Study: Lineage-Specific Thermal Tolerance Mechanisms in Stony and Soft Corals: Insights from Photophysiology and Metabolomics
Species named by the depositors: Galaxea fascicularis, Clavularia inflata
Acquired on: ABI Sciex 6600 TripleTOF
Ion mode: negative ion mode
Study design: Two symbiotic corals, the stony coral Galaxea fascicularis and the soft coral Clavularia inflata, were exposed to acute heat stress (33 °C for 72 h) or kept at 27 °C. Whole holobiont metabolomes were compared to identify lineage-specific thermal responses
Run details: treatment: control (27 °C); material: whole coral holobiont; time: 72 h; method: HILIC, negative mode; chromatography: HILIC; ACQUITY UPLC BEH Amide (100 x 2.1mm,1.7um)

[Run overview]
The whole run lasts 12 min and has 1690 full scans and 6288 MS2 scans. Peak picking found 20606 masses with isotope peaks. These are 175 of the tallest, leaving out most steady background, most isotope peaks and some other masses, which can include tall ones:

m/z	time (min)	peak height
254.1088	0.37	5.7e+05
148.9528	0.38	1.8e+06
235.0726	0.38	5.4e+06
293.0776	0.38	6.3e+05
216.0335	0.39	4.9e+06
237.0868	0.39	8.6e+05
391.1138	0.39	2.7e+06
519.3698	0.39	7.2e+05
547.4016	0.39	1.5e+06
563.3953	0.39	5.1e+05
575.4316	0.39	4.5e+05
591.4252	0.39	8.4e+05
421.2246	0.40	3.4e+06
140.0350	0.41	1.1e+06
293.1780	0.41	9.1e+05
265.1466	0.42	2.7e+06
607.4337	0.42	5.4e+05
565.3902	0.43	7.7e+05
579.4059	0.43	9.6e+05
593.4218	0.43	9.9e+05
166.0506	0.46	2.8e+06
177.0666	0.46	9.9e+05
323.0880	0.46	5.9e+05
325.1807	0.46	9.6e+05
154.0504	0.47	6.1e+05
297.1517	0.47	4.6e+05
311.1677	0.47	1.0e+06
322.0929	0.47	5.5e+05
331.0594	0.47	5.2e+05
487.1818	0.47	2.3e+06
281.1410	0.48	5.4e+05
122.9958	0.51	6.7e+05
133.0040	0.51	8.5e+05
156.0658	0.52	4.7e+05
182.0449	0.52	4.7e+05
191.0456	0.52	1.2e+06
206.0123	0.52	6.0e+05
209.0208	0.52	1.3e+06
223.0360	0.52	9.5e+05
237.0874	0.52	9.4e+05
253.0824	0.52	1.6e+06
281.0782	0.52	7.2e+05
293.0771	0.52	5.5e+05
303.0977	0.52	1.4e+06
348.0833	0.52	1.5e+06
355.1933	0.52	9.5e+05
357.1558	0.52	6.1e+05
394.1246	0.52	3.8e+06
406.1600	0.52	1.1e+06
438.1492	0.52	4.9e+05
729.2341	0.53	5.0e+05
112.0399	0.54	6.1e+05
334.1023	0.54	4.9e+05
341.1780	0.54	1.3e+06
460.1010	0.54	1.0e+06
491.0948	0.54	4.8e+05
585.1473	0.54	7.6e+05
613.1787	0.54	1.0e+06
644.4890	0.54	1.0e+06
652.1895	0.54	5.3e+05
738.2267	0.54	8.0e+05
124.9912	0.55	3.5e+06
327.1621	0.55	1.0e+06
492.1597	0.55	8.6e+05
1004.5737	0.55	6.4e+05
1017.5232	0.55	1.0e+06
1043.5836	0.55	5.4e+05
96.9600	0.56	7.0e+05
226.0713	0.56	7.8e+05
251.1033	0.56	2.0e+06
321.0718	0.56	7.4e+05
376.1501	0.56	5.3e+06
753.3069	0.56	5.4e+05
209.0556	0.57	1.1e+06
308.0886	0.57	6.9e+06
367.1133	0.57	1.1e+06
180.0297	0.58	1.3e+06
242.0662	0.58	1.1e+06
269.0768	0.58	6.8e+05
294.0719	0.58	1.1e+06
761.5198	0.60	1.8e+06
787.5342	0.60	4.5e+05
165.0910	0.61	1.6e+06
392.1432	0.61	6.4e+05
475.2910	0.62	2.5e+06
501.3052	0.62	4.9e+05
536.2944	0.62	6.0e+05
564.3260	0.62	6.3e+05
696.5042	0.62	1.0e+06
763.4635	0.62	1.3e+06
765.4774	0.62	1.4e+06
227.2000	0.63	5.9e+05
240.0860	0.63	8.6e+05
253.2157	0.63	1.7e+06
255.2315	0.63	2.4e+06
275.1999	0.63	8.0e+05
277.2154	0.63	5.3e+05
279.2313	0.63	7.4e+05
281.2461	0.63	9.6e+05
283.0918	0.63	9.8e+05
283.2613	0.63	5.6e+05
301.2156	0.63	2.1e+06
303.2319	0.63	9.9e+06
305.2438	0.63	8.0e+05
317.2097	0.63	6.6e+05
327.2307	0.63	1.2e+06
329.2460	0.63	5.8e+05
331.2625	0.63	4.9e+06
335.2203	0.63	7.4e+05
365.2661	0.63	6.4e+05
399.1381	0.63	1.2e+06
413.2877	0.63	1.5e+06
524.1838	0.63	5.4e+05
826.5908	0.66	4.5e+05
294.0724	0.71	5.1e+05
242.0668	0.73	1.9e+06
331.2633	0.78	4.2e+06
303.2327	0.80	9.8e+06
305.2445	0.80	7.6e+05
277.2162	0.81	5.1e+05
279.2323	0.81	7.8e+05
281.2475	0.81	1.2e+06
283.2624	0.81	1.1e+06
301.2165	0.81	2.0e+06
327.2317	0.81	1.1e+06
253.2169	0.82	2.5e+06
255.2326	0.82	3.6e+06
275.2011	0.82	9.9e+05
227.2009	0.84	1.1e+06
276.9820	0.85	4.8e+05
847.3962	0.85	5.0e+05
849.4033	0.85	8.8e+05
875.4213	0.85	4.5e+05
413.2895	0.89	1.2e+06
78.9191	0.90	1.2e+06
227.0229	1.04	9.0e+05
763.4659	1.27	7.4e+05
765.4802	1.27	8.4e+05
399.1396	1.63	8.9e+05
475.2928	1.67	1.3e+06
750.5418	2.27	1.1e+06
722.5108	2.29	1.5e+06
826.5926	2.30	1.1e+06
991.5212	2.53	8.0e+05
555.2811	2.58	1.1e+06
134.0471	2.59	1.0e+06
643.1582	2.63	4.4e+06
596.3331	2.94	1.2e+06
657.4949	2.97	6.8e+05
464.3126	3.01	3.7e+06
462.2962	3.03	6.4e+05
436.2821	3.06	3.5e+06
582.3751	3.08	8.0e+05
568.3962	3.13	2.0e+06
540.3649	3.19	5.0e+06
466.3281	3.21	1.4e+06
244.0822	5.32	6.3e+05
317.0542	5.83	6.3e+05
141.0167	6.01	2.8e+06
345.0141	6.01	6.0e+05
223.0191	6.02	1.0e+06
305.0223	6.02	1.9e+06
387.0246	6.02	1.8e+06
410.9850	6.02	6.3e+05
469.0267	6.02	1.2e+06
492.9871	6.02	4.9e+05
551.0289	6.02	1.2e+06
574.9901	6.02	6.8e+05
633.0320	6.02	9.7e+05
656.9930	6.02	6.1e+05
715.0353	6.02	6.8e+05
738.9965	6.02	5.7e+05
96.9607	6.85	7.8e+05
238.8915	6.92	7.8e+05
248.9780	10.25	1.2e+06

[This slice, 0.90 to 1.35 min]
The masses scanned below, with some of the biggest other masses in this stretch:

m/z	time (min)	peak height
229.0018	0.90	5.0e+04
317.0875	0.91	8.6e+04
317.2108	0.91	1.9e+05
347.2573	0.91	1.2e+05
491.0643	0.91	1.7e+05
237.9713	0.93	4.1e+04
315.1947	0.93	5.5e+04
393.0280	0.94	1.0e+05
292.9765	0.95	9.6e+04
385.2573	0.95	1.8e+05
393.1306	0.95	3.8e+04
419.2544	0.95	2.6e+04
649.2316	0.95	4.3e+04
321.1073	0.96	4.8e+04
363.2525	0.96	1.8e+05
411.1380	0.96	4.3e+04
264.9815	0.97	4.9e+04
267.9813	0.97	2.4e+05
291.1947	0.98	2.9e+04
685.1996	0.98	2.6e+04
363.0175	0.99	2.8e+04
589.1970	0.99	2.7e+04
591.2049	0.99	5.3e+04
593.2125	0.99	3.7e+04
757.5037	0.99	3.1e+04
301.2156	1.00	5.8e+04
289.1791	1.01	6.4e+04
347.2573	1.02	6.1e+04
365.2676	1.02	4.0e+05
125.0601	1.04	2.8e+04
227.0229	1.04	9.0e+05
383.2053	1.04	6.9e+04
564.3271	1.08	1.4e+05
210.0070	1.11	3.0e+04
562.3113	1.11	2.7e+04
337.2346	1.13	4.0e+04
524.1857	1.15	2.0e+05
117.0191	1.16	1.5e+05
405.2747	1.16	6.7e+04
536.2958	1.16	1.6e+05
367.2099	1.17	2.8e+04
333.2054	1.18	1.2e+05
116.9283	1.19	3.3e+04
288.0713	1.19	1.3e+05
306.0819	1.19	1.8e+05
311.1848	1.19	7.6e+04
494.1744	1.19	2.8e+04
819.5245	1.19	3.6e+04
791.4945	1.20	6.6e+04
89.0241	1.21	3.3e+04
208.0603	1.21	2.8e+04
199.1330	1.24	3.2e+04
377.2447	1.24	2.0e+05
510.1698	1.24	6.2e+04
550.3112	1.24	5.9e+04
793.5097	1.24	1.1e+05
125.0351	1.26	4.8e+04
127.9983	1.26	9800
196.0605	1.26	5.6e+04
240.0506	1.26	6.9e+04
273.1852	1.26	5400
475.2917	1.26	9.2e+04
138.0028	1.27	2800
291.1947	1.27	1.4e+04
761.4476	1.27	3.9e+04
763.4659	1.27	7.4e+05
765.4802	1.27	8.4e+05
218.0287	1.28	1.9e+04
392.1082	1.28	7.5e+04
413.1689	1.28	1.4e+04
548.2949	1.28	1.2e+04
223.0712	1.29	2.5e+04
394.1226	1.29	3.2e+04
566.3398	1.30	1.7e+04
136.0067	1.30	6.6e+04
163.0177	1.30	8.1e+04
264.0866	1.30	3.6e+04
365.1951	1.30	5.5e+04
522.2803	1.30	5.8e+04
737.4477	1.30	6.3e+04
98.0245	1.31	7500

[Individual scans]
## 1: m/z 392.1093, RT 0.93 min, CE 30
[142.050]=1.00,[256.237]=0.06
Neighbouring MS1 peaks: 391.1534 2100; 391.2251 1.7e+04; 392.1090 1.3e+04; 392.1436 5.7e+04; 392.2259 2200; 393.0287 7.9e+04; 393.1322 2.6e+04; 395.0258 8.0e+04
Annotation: Formula candidates: C17H18N3O8- 0.40. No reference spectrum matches. The spectrum may be mixed.

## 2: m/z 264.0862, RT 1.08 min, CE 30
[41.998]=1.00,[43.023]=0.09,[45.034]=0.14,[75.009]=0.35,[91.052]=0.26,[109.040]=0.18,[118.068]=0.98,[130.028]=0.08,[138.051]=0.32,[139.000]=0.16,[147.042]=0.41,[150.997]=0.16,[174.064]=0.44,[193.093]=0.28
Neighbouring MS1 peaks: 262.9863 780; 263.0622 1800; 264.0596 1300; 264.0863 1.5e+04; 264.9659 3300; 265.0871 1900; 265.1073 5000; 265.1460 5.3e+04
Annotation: Best ion formula, uncertain: C13H14NO5-. A better scan would help confirm this. Much of the strong signal is not assigned to this ion.

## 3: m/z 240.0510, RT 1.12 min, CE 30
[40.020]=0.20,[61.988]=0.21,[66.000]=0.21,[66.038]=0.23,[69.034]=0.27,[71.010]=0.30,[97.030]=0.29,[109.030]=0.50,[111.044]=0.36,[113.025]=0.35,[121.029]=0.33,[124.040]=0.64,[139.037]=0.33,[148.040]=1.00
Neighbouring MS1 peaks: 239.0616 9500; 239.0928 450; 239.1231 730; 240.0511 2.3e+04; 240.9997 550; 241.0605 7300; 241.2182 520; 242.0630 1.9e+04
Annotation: Composition C10H10NO6-; not identified further. Confidence 0.93.
Peak assignments:
  m/z 40.020 C2H2N-
  m/z 66.000 C3NO-
  m/z 69.034 C4H5O-
  m/z 97.030 C5H5O2-
  m/z 109.030 C6H5O2-
  m/z 111.044 C6H7O2-
  m/z 113.025 C5H5O3-
  m/z 121.029 C7H5O2-
  m/z 124.040 C6H6NO2-
  m/z 148.040 C8H6NO2- (loss of C2H4O4)

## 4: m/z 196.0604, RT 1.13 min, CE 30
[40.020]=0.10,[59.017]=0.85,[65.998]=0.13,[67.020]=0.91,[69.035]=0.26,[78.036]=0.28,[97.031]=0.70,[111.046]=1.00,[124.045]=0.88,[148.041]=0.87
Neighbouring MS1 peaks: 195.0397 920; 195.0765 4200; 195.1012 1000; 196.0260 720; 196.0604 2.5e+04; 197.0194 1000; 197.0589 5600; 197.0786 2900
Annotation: Best ion formula, uncertain: C9H10NO4-. Confidence 0.73.
Peak assignments:
  m/z 40.020 C2H2N-
  m/z 65.998 C3NO-
  m/z 67.020 C4H3O-
  m/z 69.035 C4H5O-
  m/z 78.036 C5H4N-
  m/z 97.031 C5H5O2- (loss of C4H5NO2)
  m/z 111.046 C6H7O2- (loss of C3H3NO2)
  m/z 148.041 C8H6NO2- (loss of CH4O2)

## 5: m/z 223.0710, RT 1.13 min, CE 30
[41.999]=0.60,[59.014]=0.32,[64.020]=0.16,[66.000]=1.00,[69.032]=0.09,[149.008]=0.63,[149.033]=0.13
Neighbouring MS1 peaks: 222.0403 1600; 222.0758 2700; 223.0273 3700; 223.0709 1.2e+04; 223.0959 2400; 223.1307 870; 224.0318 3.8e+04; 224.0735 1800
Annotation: By mass alone: 64.020 C4H2N-, 59.014 C2H3O2-. No confident formula. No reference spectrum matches.

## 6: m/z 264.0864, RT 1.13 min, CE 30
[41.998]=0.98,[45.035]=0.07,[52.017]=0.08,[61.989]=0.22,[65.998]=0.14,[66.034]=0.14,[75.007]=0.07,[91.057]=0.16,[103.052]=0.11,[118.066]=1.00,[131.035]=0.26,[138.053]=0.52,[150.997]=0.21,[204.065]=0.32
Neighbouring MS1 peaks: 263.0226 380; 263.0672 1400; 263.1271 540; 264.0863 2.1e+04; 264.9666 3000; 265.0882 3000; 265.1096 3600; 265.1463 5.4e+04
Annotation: Best ion formula, uncertain: C13H14NO5-. Confidence 0.80. Class: Carboxylic acids and derivatives.
Peak assignments:
  m/z 41.998 CNO-
  m/z 45.035 C2H5O-
  m/z 65.998 C3NO-
  m/z 66.034 C4H4N-
  m/z 75.007 C2H3O3-
  m/z 91.057 C7H7-
  m/z 118.066 C8H8N-
  m/z 131.035 C5H7O4-
  m/z 204.065 C11H10NO3- (loss of C2H4O2)

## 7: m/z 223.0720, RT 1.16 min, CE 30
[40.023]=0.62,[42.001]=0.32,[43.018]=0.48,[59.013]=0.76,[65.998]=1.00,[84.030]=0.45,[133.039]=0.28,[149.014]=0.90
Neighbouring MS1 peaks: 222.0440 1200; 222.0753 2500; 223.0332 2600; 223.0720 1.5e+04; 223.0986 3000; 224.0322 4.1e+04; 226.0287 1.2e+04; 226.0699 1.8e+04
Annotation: Best ion formula, uncertain: C10H11N2O4-. Confidence 0.51.
Peak assignments:
  m/z 43.018 C2H3O-
  m/z 59.013 C2H3O2-
  m/z 65.998 C3NO-
  m/z 133.039 C7H5N2O- (loss of C3H6O3)

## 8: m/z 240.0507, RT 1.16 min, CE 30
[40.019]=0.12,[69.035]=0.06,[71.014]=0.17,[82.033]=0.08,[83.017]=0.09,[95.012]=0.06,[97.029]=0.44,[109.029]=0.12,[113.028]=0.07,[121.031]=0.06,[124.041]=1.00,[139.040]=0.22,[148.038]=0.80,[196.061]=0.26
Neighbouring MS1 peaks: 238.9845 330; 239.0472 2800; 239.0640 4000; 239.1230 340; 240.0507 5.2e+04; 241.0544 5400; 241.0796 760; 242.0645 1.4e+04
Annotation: C10H10NO6-; most likely C10H11NO6 as [M-H]-. No structure assigned. Confidence 0.82.
Peak assignments:
  m/z 40.019 C2H2N-
  m/z 69.035 C4H5O-
  m/z 71.014 C3H3O2-
  m/z 97.029 C5H5O2-
  m/z 109.029 C6H5O2-
  m/z 121.031 C7H5O2-
  m/z 124.041 C6H6NO2-
  m/z 139.040 C7H7O3-
  m/z 148.038 C8H6NO2- (loss of C2H4O4)
  m/z 196.061 C9H10NO4- (loss of CO2)

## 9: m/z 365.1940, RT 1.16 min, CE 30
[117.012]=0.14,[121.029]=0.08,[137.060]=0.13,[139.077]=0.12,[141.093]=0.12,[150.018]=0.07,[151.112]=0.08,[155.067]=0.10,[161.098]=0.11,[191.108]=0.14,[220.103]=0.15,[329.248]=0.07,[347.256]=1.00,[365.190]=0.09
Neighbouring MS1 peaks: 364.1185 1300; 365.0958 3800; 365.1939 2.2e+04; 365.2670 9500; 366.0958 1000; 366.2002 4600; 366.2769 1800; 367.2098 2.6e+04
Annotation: Best ion formula, uncertain: C20H29O6-. This ion alone may not settle the call. Much of the strong signal is not assigned to this ion.

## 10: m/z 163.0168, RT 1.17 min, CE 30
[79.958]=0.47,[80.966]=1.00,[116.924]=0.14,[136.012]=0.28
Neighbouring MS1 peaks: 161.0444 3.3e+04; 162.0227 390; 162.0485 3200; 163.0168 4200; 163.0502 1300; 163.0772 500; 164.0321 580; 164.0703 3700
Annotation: C4H7N2O3S-; most likely C4H8N2O3S as [M-H]-. No structure assigned. Confidence 1.00.
Peak assignments:
  m/z 80.966 HO3S- (loss of C4H6N2)
Possible structures for C4H8N2O3S [M-H]- (probability):
  2-(cyanomethylamino)ethanesulfonic acid, N#CCNCCS(=O)(=O)O (0.24)
  N#CC(N)CCS(=O)(=O)O (in silico) (0.04)
  something else (0.72)

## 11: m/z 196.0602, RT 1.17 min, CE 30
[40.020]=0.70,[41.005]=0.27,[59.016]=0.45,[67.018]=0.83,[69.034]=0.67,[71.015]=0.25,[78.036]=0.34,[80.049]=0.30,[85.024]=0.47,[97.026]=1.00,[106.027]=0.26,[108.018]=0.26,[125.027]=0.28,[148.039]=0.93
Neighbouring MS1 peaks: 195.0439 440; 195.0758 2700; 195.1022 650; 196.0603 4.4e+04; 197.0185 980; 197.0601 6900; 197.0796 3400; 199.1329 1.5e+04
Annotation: Appears at about the same time as scan 8, whose fragments include this mass, so it may be a piece broken off in the ion source. Going by this scan only: C9H10NO4-; most likely C9H11NO4 as [M-H]-. No structure assigned. A better scan would help confirm this. Confidence 0.82.
Peak assignments:
  m/z 40.020 C2H2N-
  m/z 41.005 C2HO-
  m/z 67.018 C4H3O-
  m/z 69.034 C4H5O-
  m/z 71.015 C3H3O2-
  m/z 78.036 C5H4N-
  m/z 80.049 C5H6N-
  m/z 148.039 C8H6NO2- (loss of CH4O2)

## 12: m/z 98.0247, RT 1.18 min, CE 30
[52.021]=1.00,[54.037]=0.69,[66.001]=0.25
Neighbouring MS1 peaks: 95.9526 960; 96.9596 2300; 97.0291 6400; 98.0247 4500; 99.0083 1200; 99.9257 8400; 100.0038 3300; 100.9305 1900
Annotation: Composition C4H4NO2-; not identified further. Confidence 0.99.
Peak assignments:
  m/z 52.021 C3H2N- (loss of CH2O2)
  m/z 54.037 C3H4N- (loss of CO2)

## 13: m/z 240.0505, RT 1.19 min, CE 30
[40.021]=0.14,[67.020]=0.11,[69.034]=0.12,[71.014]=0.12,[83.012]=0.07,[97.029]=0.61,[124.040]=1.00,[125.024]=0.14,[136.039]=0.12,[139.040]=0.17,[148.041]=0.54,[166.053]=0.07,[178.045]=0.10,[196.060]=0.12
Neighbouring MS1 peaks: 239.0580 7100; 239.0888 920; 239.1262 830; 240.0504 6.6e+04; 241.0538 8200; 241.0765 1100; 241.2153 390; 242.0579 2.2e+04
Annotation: C10H10NO6-; most likely C10H11NO6 as [M-H]-. No structure assigned. Confidence 0.82.
Peak assignments:
  m/z 40.021 C2H2N-
  m/z 67.020 C4H3O-
  m/z 69.034 C4H5O-
  m/z 71.014 C3H3O2-
  m/z 97.029 C5H5O2-
  m/z 124.040 C6H6NO2-
  m/z 125.024 C6H5O3-
  m/z 136.039 C7H6NO2-
  m/z 139.040 C7H7O3-
  m/z 148.041 C8H6NO2- (loss of C2H4O4)
  m/z 196.060 C9H10NO4- (loss of CO2)

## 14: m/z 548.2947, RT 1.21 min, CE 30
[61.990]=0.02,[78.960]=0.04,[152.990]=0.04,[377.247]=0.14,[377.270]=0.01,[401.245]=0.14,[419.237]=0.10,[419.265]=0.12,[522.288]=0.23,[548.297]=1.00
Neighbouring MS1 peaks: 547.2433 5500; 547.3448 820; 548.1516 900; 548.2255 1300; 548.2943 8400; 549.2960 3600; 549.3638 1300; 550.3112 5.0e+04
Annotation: Formula candidates: C26H47NO9P- 0.27. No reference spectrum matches.

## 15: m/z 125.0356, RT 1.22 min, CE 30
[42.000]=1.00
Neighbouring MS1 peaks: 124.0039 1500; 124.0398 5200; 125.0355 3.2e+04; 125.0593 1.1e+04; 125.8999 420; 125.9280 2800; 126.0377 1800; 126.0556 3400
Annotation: Composition C5H5N2O2-; not identified further. Confidence 0.93.
Peak assignments:
  m/z 42.000 CNO- (loss of C4H5NO)
Possible structures for C5H6N2O2 [M-H]- (probability):
  Thymine, Cc1cnc(O)nc1O (0.21)
  something else (0.79)

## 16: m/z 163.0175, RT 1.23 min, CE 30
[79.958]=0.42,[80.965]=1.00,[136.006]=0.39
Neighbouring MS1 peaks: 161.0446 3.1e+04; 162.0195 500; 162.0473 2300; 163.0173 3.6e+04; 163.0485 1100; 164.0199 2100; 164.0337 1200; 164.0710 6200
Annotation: C4H7N2O3S-; most likely C4H8N2O3S as [M-H]-. No structure assigned. Confidence 1.00.
Peak assignments:
  m/z 80.965 HO3S- (loss of C4H6N2)
  m/z 136.006 C3H6NO3S- (loss of HCN)
Possible structures for C4H8N2O3S [M-H]- (probability):
  2-(cyanomethylamino)ethanesulfonic acid, N#CCNCCS(=O)(=O)O (0.24)
  N#CC(N)CCS(=O)(=O)O (in silico) (0.04)
  something else (0.72)

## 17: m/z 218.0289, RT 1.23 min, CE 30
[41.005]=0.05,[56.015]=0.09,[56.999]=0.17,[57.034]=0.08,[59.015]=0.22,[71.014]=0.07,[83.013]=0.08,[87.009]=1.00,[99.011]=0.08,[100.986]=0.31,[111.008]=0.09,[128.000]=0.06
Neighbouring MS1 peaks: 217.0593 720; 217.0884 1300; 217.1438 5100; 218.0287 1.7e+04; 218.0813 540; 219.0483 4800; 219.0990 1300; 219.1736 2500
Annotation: Best ion formula, uncertain: C7H8NO7-. This ion alone may not settle the call. Confidence 0.73.
Peak assignments:
  m/z 41.005 C2HO-
  m/z 56.015 C2H2NO-
  m/z 56.999 C2HO2-
  m/z 57.034 C3H5O-
  m/z 59.015 C2H3O2-
  m/z 71.014 C3H3O2-
  m/z 83.013 C4H3O2-
  m/z 87.009 C3H3O3-
  m/z 100.986 C3HO4-
  m/z 111.008 C5H3O3-
  m/z 128.000 C4H2NO4- (loss of C3H6O3)

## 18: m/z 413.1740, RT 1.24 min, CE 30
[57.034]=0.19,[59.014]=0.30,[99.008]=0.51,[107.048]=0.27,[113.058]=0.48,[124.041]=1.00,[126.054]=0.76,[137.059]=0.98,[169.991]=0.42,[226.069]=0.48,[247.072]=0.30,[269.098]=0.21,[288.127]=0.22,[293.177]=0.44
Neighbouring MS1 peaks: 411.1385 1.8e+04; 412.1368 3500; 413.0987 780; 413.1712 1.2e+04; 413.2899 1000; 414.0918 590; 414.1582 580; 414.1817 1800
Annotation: By mass alone: 59.014 C2H3O2-, 57.034 C3H5O-. Formula candidates: C19H29N2O6S- 0.14; C22H26ClN4O2- 0.10. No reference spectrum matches.

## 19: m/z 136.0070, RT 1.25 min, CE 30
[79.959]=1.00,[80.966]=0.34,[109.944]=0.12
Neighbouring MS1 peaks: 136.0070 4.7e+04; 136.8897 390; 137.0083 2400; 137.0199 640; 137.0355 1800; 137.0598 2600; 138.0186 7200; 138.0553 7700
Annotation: Appears at about the same time as scan 16, which has this ion among its fragments, so it may be a piece formed before the scan. Going by this scan only: C3H6NO3S-; most likely C3H7NO3S as [M-H]-. No structure assigned. Confidence 0.98.
Peak assignments:
  m/z 80.966 HO3S- (loss of C3H5N)
Possible structures for C3H7NO3S [M-H]- (probability):
  3-iminopropane-1-sulfonic acid, N=CCCS(=O)(=O)O (0.21)
  1-aminocyclopropane-1-sulfonic acid, NC1(S(=O)(=O)O)CC1 (0.14)
  1-aminoprop-2-ene-1-sulfonic acid, C=CC(N)S(=O)(=O)O (0.05)
  something else (0.60)

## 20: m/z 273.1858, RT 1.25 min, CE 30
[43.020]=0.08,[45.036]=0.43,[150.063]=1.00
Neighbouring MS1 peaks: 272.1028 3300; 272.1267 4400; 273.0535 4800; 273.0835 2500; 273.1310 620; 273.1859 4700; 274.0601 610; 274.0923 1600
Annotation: Best ion formula, uncertain: C18H25O2-. This ion alone may not settle the call. Much of the strong signal is not assigned to this ion. The spectrum may be mixed.

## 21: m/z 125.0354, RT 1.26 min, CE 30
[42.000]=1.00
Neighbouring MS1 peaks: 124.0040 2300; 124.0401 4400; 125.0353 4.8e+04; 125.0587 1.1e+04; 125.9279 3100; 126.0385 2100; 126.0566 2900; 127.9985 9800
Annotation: Composition C5H5N2O2-; not identified further. Confidence 0.93.
Peak assignments:
  m/z 42.000 CNO- (loss of C4H5NO)
Possible structures for C5H6N2O2 [M-H]- (probability):
  Thymine, Cc1cnc(O)nc1O (0.21)
  something else (0.79)

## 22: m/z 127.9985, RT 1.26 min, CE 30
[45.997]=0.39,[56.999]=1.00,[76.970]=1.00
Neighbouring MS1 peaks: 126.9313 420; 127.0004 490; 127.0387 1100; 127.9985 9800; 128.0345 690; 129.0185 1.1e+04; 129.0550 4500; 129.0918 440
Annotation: Composition C4H2NO4-; not identified further. Much of the strong signal is not assigned to this ion.

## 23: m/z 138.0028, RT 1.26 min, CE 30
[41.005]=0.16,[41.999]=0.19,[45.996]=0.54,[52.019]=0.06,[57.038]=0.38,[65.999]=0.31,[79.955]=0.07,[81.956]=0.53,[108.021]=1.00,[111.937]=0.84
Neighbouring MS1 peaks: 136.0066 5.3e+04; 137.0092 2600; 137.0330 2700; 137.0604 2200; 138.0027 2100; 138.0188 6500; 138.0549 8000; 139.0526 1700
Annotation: By mass alone: 52.019 C3H2N-. No confident formula. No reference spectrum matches. The spectrum may be mixed.

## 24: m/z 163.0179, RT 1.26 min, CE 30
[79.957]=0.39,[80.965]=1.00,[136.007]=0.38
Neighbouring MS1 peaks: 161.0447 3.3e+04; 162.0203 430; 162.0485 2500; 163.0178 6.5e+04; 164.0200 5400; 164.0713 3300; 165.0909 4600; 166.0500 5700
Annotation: C4H7N2O3S-; most likely C4H8N2O3S as [M-H]-. No structure assigned. Confidence 1.00.
Peak assignments:
  m/z 80.965 HO3S- (loss of C4H6N2)
  m/z 136.007 C3H6NO3S- (loss of HCN)
Possible structures for C4H8N2O3S [M-H]- (probability):
  2-(cyanomethylamino)ethanesulfonic acid, N#CCNCCS(=O)(=O)O (0.24)
  N#CC(N)CCS(=O)(=O)O (in silico) (0.04)
  something else (0.72)

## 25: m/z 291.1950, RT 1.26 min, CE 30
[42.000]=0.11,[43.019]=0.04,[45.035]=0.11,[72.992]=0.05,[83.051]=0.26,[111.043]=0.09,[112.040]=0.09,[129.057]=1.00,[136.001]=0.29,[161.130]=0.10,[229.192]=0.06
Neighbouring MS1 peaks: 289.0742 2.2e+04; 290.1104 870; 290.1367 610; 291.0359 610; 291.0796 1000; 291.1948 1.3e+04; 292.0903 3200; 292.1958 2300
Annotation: Best ion formula, uncertain: C18H27O3-. Confidence 0.52.
Peak assignments:
  m/z 43.019 C2H3O-
  m/z 45.035 C2H5O-
  m/z 72.992 C2HO3-
  m/z 83.051 C5H7O-
  m/z 129.057 C6H9O3-

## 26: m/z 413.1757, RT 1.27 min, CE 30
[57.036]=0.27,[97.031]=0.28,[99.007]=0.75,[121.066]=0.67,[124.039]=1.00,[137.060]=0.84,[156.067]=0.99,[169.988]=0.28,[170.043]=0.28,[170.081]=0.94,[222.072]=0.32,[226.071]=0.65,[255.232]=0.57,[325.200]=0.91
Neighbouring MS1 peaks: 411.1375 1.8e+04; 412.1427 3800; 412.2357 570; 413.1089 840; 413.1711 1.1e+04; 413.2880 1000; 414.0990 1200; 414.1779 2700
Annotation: No confident formula. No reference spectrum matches.

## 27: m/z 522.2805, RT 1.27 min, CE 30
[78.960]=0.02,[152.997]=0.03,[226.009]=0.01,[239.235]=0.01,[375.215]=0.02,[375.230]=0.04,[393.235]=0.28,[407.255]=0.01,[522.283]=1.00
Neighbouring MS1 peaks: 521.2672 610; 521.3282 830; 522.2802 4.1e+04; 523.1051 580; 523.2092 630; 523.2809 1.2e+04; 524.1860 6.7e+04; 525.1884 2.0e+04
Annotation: Neutral losses: C5H7NO3 to 393.235. Formula candidates: C24H45NO9P- 0.68. Top candidate: [M-H]- of C24H46NO9P. Under C24H45NO9P-: fragments: 407.255 C20H40O6P-, 375.230 C19H36O5P-, 226.009 C5H9NO7P-, 152.997 C3H6O5P-, 78.960 O3P-. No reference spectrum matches.

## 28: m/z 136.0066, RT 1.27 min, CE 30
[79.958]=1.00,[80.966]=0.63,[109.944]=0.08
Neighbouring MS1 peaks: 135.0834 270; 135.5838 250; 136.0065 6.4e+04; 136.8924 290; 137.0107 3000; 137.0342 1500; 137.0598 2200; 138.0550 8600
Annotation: Comes out with scan 16, which has this ion among its fragments, so it may be a piece broken off in the ion source. Going by this scan only: C3H6NO3S-; most likely C3H7NO3S as [M-H]-. No structure assigned. Confidence 0.98.
Peak assignments:
  m/z 80.966 HO3S- (loss of C3H5N)
Possible structures for C3H7NO3S [M-H]- (probability):
  3-iminopropane-1-sulfonic acid, N=CCCS(=O)(=O)O (0.21)
  1-aminocyclopropane-1-sulfonic acid, NC1(S(=O)(=O)O)CC1 (0.14)
  1-aminoprop-2-ene-1-sulfonic acid, C=CC(N)S(=O)(=O)O (0.05)
  something else (0.60)

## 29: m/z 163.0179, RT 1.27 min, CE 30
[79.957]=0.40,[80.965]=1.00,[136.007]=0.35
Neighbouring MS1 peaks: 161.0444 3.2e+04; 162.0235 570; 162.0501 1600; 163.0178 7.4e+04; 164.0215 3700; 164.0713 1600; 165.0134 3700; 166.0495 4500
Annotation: C4H7N2O3S-; most likely C4H8N2O3S as [M-H]-. No structure assigned. Confidence 1.00.
Peak assignments:
  m/z 80.965 HO3S- (loss of C4H6N2)
  m/z 136.007 C3H6NO3S- (loss of HCN)
Possible structures for C4H8N2O3S [M-H]- (probability):
  2-(cyanomethylamino)ethanesulfonic acid, N#CCNCCS(=O)(=O)O (0.24)
  N#CC(N)CCS(=O)(=O)O (in silico) (0.04)
  something else (0.72)

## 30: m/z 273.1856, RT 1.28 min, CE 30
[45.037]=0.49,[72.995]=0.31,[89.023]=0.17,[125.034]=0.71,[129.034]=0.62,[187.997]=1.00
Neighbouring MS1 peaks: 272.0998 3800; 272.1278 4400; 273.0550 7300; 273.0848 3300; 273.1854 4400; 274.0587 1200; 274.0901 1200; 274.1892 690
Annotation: Best ion formula, uncertain: C18H25O2-. This ion alone may not settle the call. Much of the strong signal is not assigned to this ion. The spectrum may be mixed.

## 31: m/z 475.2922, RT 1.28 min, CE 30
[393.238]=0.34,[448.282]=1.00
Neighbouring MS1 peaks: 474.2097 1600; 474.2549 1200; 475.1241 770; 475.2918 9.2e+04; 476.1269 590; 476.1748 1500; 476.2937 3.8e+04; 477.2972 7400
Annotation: Neutral losses: HCN to 448.282. Formula candidates: C25H39N4O5- 0.21. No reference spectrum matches.

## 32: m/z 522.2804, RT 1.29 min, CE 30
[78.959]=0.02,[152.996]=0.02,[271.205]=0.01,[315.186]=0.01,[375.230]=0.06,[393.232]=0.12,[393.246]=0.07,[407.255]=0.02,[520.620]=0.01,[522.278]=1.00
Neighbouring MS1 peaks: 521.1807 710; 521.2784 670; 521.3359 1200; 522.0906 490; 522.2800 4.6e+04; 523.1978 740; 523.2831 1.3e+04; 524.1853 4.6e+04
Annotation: Formula candidates: C24H45NO9P- 0.74. Top candidate: [M-H]- of C24H46NO9P. Under C24H45NO9P-: fragments: 407.255 C20H40O6P-, 393.232 C22H33O6-, 375.230 C19H36O5P-, 271.205 C19H27O-, 152.996 C3H6O5P-, 78.959 O3P-. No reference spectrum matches.

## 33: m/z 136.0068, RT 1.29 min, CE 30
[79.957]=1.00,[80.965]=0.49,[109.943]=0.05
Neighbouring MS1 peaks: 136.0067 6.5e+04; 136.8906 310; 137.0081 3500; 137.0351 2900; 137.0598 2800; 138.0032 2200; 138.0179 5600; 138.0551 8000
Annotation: Appears at about the same time as scan 16, which has this ion among its fragments, so it may be a piece formed before the scan. From this scan alone: C3H6NO3S-; most likely C3H7NO3S as [M-H]-. No structure assigned. Confidence 0.98.
Peak assignments:
  m/z 80.965 HO3S- (loss of C3H5N)
Possible structures for C3H7NO3S [M-H]- (probability):
  3-iminopropane-1-sulfonic acid, N=CCCS(=O)(=O)O (0.21)
  1-aminocyclopropane-1-sulfonic acid, NC1(S(=O)(=O)O)CC1 (0.14)
  1-aminoprop-2-ene-1-sulfonic acid, C=CC(N)S(=O)(=O)O (0.05)
  something else (0.60)

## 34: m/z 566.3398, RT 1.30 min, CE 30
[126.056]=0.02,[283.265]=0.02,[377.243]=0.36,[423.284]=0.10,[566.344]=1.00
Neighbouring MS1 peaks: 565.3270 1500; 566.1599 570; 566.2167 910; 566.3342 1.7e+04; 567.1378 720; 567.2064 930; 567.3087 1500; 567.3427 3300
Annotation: Formula candidates: C27H53NO9P- 0.22. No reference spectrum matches.

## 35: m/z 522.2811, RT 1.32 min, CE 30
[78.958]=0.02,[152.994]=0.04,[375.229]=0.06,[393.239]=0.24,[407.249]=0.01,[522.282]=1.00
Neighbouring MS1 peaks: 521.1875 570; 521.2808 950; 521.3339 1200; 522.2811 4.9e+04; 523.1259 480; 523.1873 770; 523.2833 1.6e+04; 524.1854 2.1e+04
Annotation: Neutral losses: C5H7NO3 to 393.239. Formula candidates: C24H45NO9P- 0.55. Top candidate: [M-H]- of C24H46NO9P. Under C24H45NO9P-: fragment formulas: 393.239 C19H38O6P-, 375.229 C19H36O5P-, 152.994 C3H6O5P-, 78.958 O3P-. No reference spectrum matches.

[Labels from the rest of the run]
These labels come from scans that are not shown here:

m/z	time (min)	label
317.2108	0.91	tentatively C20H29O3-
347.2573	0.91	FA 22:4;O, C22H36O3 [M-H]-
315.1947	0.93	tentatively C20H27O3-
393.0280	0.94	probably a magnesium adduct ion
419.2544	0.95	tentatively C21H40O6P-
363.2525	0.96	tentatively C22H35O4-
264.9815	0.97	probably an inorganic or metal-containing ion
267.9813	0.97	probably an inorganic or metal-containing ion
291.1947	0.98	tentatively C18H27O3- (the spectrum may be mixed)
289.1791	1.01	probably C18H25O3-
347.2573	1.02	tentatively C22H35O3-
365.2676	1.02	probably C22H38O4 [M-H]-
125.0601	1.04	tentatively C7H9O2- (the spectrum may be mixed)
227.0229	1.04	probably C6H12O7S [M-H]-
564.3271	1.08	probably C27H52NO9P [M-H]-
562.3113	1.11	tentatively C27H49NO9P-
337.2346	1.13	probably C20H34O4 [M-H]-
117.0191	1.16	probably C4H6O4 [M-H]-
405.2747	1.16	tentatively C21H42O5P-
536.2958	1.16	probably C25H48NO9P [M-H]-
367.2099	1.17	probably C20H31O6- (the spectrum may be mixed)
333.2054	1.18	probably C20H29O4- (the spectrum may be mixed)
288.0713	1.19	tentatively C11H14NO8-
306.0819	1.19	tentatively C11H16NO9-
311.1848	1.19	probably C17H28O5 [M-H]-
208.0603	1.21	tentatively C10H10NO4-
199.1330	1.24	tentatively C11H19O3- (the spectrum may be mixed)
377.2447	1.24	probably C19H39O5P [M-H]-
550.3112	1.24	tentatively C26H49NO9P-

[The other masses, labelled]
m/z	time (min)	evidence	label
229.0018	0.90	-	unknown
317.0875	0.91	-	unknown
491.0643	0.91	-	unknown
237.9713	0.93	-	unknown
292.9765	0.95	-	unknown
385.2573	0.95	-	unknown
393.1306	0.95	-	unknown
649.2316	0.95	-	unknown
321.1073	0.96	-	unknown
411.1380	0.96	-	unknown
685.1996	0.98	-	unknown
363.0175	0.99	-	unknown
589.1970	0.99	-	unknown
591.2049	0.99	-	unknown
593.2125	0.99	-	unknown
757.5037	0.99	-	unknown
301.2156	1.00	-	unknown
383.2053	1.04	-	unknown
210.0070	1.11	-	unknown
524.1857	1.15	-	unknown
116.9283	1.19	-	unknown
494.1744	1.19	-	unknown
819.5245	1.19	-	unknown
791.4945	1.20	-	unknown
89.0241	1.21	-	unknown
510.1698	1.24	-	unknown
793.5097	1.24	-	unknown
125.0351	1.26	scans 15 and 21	C5H5N2O2-
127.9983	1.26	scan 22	probably C4H2NO4- (the spectrum may be mixed)
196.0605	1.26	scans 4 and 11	probably C9H11NO4 [M-H]-
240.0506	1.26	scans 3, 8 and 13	probably C10H11NO6 [M-H]-
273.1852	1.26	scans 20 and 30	tentatively C18H25O2- (the spectrum may be mixed)
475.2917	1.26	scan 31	unknown
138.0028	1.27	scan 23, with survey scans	probably an isotope peak of 136.0067
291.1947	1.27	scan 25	tentatively C18H27O3-
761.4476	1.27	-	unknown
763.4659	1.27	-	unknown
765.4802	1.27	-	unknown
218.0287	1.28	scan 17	tentatively C7H8NO7-
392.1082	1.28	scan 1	unknown
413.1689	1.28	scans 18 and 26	unknown
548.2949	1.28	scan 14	unknown
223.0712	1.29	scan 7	tentatively C10H11N2O4-
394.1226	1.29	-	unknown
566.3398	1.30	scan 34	unknown
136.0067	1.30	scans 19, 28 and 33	probably C3H7NO3S [M-H]-
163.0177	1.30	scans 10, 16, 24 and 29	probably C4H8N2O3S [M-H]-
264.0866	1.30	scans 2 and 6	tentatively C13H14NO5- (the spectrum may be mixed)
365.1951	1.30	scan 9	tentatively C20H29O6- (the spectrum may be mixed)
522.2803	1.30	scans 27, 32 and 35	unknown
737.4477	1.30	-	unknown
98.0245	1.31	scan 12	C4H4NO2-